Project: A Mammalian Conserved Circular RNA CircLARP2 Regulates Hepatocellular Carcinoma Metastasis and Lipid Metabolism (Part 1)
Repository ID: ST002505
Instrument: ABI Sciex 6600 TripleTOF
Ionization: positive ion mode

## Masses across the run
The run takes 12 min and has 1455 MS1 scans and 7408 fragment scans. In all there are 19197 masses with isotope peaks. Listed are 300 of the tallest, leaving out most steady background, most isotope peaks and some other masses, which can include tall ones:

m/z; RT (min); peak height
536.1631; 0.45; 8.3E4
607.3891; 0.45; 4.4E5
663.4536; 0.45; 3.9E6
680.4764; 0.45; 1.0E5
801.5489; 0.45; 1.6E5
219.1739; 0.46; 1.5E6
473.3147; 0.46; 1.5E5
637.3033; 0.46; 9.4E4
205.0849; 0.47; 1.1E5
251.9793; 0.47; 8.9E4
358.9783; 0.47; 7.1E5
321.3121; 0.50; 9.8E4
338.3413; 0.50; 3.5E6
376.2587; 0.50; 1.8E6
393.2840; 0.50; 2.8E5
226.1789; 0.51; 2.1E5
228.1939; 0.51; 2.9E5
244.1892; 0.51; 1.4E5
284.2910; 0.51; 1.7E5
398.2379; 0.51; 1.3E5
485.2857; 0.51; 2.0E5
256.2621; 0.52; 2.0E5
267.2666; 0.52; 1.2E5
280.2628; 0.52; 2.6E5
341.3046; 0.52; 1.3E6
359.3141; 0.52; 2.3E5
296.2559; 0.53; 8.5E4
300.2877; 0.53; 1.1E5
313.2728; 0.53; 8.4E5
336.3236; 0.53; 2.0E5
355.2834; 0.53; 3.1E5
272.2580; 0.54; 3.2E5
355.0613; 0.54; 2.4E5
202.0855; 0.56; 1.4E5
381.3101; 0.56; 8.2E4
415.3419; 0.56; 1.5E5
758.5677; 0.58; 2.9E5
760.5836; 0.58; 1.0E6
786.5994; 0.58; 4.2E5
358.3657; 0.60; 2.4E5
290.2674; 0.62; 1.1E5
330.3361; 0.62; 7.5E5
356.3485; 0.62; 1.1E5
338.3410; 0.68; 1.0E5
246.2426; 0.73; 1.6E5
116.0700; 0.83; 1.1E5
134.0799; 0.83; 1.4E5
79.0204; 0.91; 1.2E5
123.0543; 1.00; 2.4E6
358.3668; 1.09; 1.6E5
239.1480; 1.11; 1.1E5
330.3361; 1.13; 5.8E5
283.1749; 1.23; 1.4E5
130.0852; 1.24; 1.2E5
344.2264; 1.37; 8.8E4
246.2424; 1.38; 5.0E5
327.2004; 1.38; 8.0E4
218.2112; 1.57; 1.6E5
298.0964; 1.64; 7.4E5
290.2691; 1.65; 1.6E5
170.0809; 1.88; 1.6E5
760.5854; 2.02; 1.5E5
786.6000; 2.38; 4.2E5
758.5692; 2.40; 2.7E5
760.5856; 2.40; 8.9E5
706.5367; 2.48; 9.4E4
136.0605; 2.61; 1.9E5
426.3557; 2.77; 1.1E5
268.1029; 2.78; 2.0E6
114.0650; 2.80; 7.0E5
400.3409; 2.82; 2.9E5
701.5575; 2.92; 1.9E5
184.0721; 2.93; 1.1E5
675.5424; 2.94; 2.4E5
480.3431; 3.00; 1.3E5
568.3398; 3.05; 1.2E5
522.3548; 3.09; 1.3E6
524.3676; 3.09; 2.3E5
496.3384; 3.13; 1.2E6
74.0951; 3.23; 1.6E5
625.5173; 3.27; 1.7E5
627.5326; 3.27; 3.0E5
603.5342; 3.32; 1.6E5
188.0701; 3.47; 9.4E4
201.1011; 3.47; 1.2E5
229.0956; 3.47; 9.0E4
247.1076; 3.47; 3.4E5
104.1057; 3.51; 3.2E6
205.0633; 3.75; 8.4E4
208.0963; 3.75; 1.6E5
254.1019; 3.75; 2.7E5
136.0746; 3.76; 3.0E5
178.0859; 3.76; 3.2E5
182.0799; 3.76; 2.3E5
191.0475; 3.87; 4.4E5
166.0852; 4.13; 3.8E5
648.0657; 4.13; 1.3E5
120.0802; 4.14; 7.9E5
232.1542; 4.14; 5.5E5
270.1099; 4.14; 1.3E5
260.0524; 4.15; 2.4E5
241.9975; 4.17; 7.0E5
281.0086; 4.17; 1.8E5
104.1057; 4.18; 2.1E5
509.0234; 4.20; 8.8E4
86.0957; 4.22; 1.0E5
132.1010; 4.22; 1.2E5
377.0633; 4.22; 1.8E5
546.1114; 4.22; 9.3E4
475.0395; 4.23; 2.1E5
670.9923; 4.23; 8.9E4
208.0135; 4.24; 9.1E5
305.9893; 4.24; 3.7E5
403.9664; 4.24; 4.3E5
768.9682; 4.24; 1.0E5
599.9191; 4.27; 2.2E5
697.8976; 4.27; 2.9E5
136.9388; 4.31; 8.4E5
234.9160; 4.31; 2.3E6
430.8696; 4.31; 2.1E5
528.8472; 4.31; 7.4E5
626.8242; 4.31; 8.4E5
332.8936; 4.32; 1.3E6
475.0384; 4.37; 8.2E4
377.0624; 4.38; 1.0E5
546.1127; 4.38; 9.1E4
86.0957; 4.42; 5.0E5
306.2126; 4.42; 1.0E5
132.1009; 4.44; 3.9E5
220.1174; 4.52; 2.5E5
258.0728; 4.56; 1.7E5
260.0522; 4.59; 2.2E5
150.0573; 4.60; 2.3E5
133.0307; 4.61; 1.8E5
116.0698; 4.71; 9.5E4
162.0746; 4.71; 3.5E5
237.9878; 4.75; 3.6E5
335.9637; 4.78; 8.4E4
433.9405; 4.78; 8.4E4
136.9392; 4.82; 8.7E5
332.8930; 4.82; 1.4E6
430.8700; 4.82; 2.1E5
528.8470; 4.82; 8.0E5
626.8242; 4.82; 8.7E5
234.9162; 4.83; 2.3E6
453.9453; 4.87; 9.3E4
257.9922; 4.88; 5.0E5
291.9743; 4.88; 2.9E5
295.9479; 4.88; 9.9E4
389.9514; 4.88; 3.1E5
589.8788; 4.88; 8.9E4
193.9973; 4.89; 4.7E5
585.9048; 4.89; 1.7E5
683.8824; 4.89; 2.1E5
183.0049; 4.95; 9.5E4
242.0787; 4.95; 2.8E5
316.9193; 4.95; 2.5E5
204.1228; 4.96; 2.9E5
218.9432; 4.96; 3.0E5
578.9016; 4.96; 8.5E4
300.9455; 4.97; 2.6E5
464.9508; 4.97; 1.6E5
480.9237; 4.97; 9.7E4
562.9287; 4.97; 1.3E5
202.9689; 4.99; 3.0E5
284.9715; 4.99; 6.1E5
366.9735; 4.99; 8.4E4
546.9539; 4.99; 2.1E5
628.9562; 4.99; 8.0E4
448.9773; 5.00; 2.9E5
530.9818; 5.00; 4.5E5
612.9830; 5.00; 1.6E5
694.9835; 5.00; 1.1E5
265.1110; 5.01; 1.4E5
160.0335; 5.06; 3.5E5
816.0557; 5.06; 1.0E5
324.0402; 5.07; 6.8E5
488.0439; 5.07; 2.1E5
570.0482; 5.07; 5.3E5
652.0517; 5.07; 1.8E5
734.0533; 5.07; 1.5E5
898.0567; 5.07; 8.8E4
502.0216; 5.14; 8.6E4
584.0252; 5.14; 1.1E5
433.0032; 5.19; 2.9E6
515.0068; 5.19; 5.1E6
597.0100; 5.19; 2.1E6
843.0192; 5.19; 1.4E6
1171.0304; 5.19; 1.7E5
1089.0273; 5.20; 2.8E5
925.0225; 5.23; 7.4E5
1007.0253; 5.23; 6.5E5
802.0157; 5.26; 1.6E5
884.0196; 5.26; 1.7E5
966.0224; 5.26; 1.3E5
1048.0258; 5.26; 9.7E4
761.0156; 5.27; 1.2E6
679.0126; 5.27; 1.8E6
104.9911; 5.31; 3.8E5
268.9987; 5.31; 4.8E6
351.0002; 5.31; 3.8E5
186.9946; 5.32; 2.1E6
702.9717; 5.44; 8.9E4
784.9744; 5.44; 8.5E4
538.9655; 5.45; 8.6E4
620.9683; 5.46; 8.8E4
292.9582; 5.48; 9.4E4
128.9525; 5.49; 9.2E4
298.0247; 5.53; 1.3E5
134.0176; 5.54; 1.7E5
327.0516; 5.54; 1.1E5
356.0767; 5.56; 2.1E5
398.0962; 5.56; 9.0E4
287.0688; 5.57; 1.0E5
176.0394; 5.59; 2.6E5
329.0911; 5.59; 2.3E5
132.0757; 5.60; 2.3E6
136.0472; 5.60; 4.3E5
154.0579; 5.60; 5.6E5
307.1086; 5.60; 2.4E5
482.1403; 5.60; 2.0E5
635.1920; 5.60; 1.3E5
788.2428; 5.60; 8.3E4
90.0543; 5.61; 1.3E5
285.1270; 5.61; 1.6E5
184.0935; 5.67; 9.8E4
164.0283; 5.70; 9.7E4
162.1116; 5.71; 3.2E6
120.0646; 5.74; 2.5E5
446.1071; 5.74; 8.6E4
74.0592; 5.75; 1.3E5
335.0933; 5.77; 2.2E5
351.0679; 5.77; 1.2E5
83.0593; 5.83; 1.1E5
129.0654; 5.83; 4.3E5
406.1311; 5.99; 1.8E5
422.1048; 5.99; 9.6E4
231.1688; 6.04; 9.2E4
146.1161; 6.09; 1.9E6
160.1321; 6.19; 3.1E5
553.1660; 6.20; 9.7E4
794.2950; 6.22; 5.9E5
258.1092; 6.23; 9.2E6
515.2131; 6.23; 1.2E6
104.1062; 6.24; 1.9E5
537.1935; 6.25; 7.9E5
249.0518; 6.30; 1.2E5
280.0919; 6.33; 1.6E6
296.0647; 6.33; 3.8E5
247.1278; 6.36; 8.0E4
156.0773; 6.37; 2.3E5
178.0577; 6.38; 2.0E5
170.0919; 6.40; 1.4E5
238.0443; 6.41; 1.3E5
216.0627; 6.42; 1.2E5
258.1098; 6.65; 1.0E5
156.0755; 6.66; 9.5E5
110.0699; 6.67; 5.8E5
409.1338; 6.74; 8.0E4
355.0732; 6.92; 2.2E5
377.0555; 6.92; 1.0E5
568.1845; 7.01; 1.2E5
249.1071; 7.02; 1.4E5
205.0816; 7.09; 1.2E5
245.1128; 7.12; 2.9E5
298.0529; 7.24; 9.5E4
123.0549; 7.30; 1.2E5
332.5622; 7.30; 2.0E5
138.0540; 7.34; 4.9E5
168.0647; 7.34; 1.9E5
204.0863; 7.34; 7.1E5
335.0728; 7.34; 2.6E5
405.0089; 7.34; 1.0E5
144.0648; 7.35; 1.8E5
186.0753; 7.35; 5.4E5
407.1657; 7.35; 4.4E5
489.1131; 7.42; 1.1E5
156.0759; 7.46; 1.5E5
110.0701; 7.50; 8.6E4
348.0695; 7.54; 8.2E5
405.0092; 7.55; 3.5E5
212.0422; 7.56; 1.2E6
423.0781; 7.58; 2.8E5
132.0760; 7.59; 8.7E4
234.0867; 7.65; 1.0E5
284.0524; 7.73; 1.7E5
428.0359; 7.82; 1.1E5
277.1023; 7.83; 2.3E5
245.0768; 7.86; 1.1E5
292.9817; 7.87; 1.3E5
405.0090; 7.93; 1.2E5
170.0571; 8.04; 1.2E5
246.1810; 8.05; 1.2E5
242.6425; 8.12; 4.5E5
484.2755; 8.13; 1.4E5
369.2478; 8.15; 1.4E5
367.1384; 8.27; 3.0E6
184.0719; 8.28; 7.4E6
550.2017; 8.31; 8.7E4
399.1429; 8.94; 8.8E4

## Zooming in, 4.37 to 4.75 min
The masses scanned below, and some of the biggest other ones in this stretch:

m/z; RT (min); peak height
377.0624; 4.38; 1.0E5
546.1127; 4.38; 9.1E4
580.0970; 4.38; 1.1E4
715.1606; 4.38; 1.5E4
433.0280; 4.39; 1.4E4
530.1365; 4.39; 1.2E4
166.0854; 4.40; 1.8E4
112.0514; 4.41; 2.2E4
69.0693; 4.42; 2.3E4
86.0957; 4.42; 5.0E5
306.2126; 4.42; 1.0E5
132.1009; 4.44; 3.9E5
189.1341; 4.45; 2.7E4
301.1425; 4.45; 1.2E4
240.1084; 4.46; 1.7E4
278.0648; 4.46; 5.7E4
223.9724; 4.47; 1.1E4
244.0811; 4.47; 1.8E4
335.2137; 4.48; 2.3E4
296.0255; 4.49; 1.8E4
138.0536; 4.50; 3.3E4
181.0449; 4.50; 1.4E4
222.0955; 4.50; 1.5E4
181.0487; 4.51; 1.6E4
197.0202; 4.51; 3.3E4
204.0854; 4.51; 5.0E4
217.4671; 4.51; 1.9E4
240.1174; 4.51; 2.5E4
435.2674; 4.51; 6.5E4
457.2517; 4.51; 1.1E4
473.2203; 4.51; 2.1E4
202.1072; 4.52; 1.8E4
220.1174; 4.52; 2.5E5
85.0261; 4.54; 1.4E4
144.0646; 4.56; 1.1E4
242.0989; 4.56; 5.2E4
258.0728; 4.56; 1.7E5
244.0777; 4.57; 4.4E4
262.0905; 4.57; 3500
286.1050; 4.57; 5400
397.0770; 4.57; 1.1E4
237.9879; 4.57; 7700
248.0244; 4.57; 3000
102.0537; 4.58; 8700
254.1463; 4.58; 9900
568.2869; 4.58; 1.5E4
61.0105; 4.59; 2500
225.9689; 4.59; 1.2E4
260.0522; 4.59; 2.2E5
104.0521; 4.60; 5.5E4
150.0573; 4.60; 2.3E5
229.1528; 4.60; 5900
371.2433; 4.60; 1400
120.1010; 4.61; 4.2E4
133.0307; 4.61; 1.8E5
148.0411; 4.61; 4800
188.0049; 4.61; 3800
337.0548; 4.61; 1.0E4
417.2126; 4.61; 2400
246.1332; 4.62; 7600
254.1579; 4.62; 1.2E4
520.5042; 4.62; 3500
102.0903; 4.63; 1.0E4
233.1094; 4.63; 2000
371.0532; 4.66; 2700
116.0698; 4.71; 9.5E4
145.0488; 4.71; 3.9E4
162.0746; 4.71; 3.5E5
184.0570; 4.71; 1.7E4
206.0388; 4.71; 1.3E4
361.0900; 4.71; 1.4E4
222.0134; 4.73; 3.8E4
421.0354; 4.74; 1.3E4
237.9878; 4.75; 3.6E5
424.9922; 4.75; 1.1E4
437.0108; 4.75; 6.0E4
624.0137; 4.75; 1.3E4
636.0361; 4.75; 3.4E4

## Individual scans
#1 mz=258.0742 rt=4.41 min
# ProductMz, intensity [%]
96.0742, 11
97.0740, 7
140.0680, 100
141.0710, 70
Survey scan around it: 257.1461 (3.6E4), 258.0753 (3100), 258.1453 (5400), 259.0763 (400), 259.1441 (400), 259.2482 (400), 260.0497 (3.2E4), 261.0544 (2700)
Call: Best ion formula, uncertain: C9H17KNO5+. This ion alone may not settle the call. Some main peaks are unassigned, so the spectrum may be mixed. The spectrum may be mixed.

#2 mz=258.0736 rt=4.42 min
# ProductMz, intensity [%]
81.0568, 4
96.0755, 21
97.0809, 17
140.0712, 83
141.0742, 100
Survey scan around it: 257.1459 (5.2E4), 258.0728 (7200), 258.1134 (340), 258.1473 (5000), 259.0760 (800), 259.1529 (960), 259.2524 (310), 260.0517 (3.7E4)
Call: Ion formula C9H17KNO5+; adduct and structure open. This ion alone may not settle the call. Some main peaks are unassigned, so the spectrum may be mixed.

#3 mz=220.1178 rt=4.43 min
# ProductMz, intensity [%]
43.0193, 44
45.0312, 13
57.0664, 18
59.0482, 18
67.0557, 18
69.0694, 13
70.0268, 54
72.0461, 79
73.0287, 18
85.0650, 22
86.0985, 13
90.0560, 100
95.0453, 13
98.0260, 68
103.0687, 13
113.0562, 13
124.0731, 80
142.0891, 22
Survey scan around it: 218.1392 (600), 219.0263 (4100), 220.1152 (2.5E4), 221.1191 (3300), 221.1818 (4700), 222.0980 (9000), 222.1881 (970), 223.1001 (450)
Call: Elutes with scan 1, and together they fit one molecule, C9H17NO5, as [M+K]+ there and [M+H]+ here. [M+H]+, C9H17NO5, CC(C)(CO)C(O)C(=O)NCCC(=O)O, pantothenic acid [level 2]. (Organooxygen compounds).
Peak assignments: 90.0560 C3H8NO2+; 85.0650 C5H9O+; 73.0287 C3H5O2+; 69.0694 C5H9+; 59.0482 C3H7O+

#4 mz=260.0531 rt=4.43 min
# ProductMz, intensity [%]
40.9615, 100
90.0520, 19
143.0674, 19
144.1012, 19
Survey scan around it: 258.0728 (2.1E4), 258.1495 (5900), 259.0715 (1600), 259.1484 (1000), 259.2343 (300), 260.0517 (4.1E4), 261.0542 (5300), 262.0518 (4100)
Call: Best ion formula, uncertain: C8H15KNO6+. This ion alone may not settle the call. Some main peaks are unassigned, so the spectrum may be mixed.

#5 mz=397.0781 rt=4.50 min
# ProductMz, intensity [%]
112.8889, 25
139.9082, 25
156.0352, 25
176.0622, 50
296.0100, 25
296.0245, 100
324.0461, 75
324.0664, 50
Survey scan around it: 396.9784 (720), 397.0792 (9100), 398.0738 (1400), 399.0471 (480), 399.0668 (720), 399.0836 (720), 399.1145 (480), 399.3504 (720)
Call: Level 4: C17H8F3N8O+.
Peak assignments: 324.0664 C16H8F2N5O+ (CFN3 lost)

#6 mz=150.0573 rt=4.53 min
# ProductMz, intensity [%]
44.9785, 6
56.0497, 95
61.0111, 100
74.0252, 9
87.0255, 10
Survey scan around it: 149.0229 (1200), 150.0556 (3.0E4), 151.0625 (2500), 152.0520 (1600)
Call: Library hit: Methionine; C5H11NO2S; [M+H]+; S(C)CCC(N)C(=O)O. (Carboxylic acids and derivatives).
Peak assignments: 87.0255 C4H7S+ (CH5NO2 lost); 61.0111 C2H5S+ (C3H7NO2 lost); 56.0497 C3H6N+ (C2H6O2S lost); 44.9785 CHS+

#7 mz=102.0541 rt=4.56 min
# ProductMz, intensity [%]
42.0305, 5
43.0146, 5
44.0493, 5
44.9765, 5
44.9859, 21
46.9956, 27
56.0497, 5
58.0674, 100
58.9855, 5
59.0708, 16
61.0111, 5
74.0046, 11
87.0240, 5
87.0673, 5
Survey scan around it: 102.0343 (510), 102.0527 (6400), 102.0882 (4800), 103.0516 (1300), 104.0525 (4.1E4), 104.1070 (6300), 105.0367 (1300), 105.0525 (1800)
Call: Small ions: 56.0497 C3H6N+, 44.0493 C2H6N+.

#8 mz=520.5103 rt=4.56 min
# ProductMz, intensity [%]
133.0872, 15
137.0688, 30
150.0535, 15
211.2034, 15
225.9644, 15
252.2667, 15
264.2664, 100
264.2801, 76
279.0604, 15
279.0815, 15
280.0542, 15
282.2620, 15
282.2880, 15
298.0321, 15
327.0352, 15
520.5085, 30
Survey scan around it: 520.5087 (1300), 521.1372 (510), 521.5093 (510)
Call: Ion formula C34H66NO2+; adduct and structure open. (p = 0.97). Likely class: Sphingolipids. This scan alone may not settle the call.
Peak assignments: 520.5085 precursor; 264.2664 C18H34N+; 252.2667 C17H34N+; 211.2034 C14H27O+

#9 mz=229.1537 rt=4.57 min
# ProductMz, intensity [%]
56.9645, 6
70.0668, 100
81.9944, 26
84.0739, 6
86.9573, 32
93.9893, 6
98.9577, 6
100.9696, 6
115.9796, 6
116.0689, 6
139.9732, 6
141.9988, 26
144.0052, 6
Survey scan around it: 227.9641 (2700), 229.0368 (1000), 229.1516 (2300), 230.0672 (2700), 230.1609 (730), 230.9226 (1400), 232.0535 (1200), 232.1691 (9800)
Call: Best ion formula, uncertain: C11H21N2O3+. This scan alone may not settle the call. Some main peaks are unassigned, so the spectrum may be mixed.

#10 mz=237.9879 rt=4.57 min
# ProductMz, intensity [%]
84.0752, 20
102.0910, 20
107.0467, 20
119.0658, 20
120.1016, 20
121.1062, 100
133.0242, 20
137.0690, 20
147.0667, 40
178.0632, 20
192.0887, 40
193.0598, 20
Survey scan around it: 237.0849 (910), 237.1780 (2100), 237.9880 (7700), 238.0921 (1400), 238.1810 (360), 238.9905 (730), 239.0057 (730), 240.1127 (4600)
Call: Likely inorganic or metal-containing ion. This scan alone may not settle the call. (p = 0.78)

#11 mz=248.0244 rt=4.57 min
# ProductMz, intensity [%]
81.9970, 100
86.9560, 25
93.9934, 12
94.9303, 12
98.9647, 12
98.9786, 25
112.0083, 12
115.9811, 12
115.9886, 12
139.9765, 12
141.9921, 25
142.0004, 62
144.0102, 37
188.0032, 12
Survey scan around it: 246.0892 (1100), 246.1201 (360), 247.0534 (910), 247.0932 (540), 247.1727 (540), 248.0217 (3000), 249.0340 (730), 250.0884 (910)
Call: Mass differences fit C2H4O2 to 188.0032, C5H8O4 to 115.9811.

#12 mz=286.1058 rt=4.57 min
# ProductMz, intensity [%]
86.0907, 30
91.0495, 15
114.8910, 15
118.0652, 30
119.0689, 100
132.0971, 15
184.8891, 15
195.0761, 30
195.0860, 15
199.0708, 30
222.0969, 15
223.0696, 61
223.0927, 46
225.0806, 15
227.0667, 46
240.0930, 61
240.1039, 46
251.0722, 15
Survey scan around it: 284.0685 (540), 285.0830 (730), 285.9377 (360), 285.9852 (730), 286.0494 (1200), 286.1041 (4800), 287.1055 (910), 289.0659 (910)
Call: Best ion formula, uncertain: C16H16NO4+. This scan alone may not settle the call. Some main peaks are unassigned, so the spectrum may be mixed.

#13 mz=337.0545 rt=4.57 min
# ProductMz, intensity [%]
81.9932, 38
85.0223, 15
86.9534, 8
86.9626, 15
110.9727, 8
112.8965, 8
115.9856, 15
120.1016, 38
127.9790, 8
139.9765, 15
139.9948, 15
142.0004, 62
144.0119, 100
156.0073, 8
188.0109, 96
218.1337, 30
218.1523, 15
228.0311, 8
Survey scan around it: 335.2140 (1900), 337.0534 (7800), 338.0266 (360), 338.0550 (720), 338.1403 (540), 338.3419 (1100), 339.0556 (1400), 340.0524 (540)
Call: Small ions: 120.1016 C5H14NO2+. Tentative formulas, best first: C9H14N4O8P+ 0.23.

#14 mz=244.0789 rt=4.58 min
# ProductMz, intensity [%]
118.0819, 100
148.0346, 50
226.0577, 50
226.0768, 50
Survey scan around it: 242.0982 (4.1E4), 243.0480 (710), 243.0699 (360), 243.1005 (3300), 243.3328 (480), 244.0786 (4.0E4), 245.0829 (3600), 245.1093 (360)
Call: Ion formula C8H15NNaO6+; adduct and structure open. This ion alone may not settle the call. Some main peaks are unassigned, so the spectrum may be mixed.

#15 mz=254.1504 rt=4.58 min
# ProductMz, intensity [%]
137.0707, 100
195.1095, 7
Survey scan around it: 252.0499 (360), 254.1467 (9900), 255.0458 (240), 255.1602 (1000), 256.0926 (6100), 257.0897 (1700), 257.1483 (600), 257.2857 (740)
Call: Tentative formulas, best first: C12H20N3O3+ 0.13.

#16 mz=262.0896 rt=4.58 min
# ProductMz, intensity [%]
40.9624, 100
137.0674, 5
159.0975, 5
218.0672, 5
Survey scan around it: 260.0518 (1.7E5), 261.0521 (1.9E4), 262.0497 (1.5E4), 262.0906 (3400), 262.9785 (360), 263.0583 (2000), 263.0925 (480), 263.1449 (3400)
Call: Best ion formula, uncertain: C9H13N5NaO3+. This ion alone may not settle the call. Some main peaks are unassigned, so the spectrum may be mixed. The spectrum may be mixed.

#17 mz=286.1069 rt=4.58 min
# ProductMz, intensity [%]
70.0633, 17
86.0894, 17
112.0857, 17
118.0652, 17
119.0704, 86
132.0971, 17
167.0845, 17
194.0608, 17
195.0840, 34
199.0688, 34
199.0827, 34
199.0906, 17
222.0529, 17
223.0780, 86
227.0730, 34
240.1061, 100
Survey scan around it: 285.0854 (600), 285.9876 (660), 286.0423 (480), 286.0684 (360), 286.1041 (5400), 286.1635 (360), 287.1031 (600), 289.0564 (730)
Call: Best ion formula, uncertain: C16H16NO4+. Some main peaks are unassigned, so the spectrum may be mixed.

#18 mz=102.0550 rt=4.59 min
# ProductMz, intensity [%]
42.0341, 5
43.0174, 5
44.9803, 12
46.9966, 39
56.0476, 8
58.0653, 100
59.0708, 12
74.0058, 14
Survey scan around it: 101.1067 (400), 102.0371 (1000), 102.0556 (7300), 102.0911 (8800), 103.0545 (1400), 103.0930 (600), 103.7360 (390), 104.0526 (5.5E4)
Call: Best ion formula, uncertain: C4H8NO2+. (p = 0.68) The spectrum may be mixed.
Peak assignments: 58.0653 C3H8N+ (CO2 lost); 43.0174 C2H3O+ (C2H5NO lost); 42.0341 C2H4N+ (C2H4O2 lost)

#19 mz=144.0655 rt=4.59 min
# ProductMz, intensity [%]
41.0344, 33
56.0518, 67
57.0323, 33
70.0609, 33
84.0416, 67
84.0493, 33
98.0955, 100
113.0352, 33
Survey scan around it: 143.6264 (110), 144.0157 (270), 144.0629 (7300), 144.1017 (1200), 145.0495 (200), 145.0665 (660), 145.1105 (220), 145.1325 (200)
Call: Ion formula C6H10NO3+; adduct and structure open. Some main peaks are unassigned, so the spectrum may be mixed.

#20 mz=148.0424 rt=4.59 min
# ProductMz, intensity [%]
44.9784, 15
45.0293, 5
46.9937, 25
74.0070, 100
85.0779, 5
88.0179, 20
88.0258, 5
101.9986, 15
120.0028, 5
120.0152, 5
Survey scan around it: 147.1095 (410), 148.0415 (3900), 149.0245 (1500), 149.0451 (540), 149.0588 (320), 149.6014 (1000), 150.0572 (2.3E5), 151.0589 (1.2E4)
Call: C5H10NO2S+; most likely C5H9NO2S as [M+H]+. No structure assigned. (p = 0.90). Likely class: Carboxylic acids and derivatives. This scan alone may not settle the call.
Peak assignments: 74.0070 C2H4NS+ (C3H6O2 lost); 46.9937 CH3S+; 44.9784 CHS+

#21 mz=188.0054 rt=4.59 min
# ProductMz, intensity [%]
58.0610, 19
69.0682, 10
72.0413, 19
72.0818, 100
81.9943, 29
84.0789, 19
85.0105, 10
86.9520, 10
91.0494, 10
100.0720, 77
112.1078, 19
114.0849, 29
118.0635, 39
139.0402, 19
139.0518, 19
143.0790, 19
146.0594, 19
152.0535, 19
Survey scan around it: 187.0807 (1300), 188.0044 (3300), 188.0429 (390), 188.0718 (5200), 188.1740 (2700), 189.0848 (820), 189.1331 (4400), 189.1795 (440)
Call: No annotation. The spectrum may be mixed.

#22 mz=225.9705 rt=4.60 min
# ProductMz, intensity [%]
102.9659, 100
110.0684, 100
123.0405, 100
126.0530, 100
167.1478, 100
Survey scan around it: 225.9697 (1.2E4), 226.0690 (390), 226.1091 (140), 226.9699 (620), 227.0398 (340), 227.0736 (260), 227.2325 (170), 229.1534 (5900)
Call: Best ion formula, uncertain: C5H9BrNO4+. Some main peaks are unassigned, so the spectrum may be mixed.

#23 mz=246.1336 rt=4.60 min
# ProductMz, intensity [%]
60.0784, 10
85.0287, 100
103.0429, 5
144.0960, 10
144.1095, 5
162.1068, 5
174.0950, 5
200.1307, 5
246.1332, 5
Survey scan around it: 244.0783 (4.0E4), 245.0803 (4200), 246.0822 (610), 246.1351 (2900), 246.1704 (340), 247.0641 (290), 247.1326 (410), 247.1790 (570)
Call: Small ions: 85.0287 C4H5O2+. Tentative formulas, best first: C11H20NO5+ 0.42.

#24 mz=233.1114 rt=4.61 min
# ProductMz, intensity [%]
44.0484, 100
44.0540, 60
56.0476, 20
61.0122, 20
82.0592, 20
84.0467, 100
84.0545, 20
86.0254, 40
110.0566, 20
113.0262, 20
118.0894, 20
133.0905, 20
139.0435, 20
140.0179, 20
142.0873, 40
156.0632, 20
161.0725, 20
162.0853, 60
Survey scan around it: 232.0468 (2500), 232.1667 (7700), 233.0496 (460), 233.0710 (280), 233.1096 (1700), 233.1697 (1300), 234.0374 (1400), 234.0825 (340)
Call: Small ions: 84.0545 C3H6N3+, 44.0484 C2H6N+. The spectrum may be mixed.

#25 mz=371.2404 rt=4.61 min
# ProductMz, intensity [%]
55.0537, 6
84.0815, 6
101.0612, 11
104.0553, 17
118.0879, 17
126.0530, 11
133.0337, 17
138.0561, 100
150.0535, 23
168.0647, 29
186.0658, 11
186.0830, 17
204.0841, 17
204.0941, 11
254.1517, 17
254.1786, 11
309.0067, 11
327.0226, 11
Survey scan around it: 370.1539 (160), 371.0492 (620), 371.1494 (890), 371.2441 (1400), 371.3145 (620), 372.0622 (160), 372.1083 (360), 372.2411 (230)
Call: Small ions: 84.0815 C5H10N+, 55.0537 C4H7+. The spectrum may be mixed.

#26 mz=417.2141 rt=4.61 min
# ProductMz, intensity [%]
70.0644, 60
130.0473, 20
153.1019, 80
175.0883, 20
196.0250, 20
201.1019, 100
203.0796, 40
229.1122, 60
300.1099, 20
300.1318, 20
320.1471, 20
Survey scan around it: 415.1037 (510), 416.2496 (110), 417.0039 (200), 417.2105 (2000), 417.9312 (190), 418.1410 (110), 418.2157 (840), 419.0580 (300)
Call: Small ions: 70.0644 C4H8N+. Commonly read as 70.0644 (proline immonium), though other structures fit. Tentative formulas, best first: C19H34N2O6P+ 0.34.

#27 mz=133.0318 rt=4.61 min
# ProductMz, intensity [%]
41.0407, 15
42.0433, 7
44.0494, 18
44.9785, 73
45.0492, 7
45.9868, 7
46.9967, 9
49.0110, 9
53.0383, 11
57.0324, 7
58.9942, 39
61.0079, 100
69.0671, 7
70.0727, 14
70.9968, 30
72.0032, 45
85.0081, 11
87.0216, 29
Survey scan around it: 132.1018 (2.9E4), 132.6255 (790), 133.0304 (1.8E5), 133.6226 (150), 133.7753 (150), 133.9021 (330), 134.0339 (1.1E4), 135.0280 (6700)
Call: C5H9O2S+; most likely C5H8O2S as [M+H]+. No structure assigned. (p = 0.89).
Peak assignments: 58.9942 C2H3S+ (C3H6O2 lost); 57.0324 C3H5O+ (C2H4OS lost); 53.0383 C4H5+ (CH4O2S lost); 49.0110 CH5S+ (C4H4O2 lost); 44.9785 CHS+ (C4H8O2 lost)

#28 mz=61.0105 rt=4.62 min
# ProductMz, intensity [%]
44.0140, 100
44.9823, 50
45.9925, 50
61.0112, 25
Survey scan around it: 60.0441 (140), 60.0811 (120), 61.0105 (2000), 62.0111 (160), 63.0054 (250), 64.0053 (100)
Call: Elutes with scan 6, which has this ion among its fragments, so it may be a piece broken off in the ion source. Without that clue: Ion formula C2H5S+; adduct and structure open. May be an in-source fragment. Some main peaks are unassigned, so the spectrum may be mixed.

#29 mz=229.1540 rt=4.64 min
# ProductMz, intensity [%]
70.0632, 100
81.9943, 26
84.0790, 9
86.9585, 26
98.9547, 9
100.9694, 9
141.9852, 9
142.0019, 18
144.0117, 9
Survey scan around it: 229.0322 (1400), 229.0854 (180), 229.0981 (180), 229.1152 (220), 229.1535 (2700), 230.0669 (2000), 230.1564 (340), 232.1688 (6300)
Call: Best ion formula, uncertain: C11H21N2O3+. This scan alone may not settle the call.

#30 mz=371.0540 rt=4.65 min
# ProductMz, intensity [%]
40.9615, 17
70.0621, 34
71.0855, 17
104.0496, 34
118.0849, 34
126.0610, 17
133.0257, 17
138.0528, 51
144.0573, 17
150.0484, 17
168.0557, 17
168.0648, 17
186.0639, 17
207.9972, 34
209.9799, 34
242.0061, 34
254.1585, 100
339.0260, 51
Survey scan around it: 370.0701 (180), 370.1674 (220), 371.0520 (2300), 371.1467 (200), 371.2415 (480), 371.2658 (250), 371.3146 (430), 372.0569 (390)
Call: Mass differences fit CH4O to 339.0260. Small ions: 118.0849 C5H12NO2+, 104.0496 C7H6N+, 71.0855 C5H11+.

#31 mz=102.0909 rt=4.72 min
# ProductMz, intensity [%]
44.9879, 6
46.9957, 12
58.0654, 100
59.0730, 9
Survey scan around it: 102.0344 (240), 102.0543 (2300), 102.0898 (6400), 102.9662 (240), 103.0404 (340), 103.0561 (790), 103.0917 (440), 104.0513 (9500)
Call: Best ion formula, uncertain: C5H12NO+. (p = 0.82).
Ranked candidates for C5H11NO [M+H]+: N-Methylmorpholine, CN1CCOCC1, p=0.10; something else, p=0.90
Peak assignments: 58.0654 C3H8N+ (C2H4O lost)

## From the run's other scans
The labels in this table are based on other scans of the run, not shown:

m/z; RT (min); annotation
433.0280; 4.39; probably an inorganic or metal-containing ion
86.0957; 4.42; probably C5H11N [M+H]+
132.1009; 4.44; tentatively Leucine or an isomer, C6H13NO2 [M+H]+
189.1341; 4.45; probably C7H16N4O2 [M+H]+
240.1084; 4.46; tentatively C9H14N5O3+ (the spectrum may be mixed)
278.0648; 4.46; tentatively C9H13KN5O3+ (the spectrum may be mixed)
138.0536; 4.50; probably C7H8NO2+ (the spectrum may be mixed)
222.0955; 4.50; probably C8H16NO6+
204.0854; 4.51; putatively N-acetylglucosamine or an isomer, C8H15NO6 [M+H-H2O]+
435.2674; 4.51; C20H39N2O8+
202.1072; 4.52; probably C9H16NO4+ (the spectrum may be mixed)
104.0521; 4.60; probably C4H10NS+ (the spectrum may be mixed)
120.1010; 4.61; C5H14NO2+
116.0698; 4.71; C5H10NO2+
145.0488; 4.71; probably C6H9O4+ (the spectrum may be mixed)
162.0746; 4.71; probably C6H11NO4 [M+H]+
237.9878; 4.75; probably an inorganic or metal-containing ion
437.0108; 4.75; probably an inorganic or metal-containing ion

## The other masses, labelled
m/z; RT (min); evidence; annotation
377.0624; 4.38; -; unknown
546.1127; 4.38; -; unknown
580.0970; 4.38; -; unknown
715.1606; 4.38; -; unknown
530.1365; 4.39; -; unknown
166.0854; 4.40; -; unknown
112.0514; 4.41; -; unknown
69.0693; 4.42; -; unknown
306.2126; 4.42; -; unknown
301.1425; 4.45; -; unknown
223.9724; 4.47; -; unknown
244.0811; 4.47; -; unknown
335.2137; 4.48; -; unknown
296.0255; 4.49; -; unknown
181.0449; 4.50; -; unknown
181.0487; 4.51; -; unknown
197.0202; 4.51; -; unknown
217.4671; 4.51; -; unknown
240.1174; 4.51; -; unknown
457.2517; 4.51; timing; probably [M+Na]+ of the molecule that gives 435.2674 (C20H38N2O8)
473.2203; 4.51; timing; probably [M+K]+ of the molecule that gives 435.2674 (C20H38N2O8)
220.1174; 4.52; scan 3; putatively pantothenic acid, C9H17NO5 [M+H]+
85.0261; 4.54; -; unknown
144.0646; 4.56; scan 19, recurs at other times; probably C6H10NO3+ (the spectrum may be mixed) (perhaps background, or a peak's tail)
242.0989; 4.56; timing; probably [M+Na]+ of the molecule that gives 220.1174 (putatively pantothenic acid)
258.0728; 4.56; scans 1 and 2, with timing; probably [M+K]+ of the molecule that gives 220.1174 (putatively pantothenic acid)
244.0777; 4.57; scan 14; probably C8H15NNaO6+ (the spectrum may be mixed)
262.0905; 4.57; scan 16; tentatively C9H13N5NaO3+ (the spectrum may be mixed)
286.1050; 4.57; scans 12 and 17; tentatively C16H16NO4+ (the spectrum may be mixed)
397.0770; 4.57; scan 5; C17H8F3N8O+
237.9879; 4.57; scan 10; probably an inorganic or metal-containing ion
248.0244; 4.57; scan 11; unknown
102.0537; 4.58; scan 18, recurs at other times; tentatively C4H8NO2+ (the spectrum may be mixed) (perhaps background, or a peak's tail)
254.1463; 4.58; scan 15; unknown
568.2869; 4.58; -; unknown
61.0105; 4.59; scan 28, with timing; C2H5S+, probably an in-source fragment of the molecule that gives 150.0573 (putatively Methionine)
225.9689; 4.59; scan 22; tentatively C5H9BrNO4+ (the spectrum may be mixed)
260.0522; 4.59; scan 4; tentatively C8H15KNO6+ (the spectrum may be mixed)
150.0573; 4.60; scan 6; putatively Methionine, C5H11NO2S [M+H]+
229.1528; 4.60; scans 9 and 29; tentatively C11H21N2O3+ (the spectrum may be mixed)
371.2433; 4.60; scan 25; unknown
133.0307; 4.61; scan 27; probably C5H8O2S [M+H]+
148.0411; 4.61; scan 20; probably C5H9NO2S [M+H]+
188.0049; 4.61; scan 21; unknown
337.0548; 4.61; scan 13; unknown
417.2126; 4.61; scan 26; unknown
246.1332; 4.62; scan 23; unknown
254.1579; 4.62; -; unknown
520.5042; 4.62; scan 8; probably C34H66NO2+
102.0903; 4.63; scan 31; tentatively C5H12NO+
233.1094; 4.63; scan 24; unknown
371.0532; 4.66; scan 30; unknown
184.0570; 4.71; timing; probably [M+Na]+ of the molecule that gives 162.0746 (C6H11NO4)
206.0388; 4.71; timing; probably [M+2Na-H]+ of the molecule that gives 162.0746 (C6H11NO4)
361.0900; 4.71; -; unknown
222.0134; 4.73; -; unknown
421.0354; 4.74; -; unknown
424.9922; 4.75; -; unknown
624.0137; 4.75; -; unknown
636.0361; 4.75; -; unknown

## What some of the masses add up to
- At 4.51 min, 3 masses probably come from one molecule, C20H38N2O8: 435.2674 [M+H]+, 457.2517 [M+Na]+ and 473.2203 [M+K]+.
- At 4.52 min, 3 masses probably come from one molecule, putatively pantothenic acid (C9H17NO5): 220.1174 [M+H]+, 242.0989 [M+Na]+ and 258.0728 [M+K]+.
- At 4.60 min, 2 masses probably come from one molecule, putatively Methionine (C5H11NO2S): 150.0573 [M+H]+ and 61.0105 fragment.
- At 4.71 min, 3 masses probably come from one molecule, C6H11NO4: 162.0746 [M+H]+, 184.0570 [M+Na]+ and 206.0388 [M+2Na-H]+.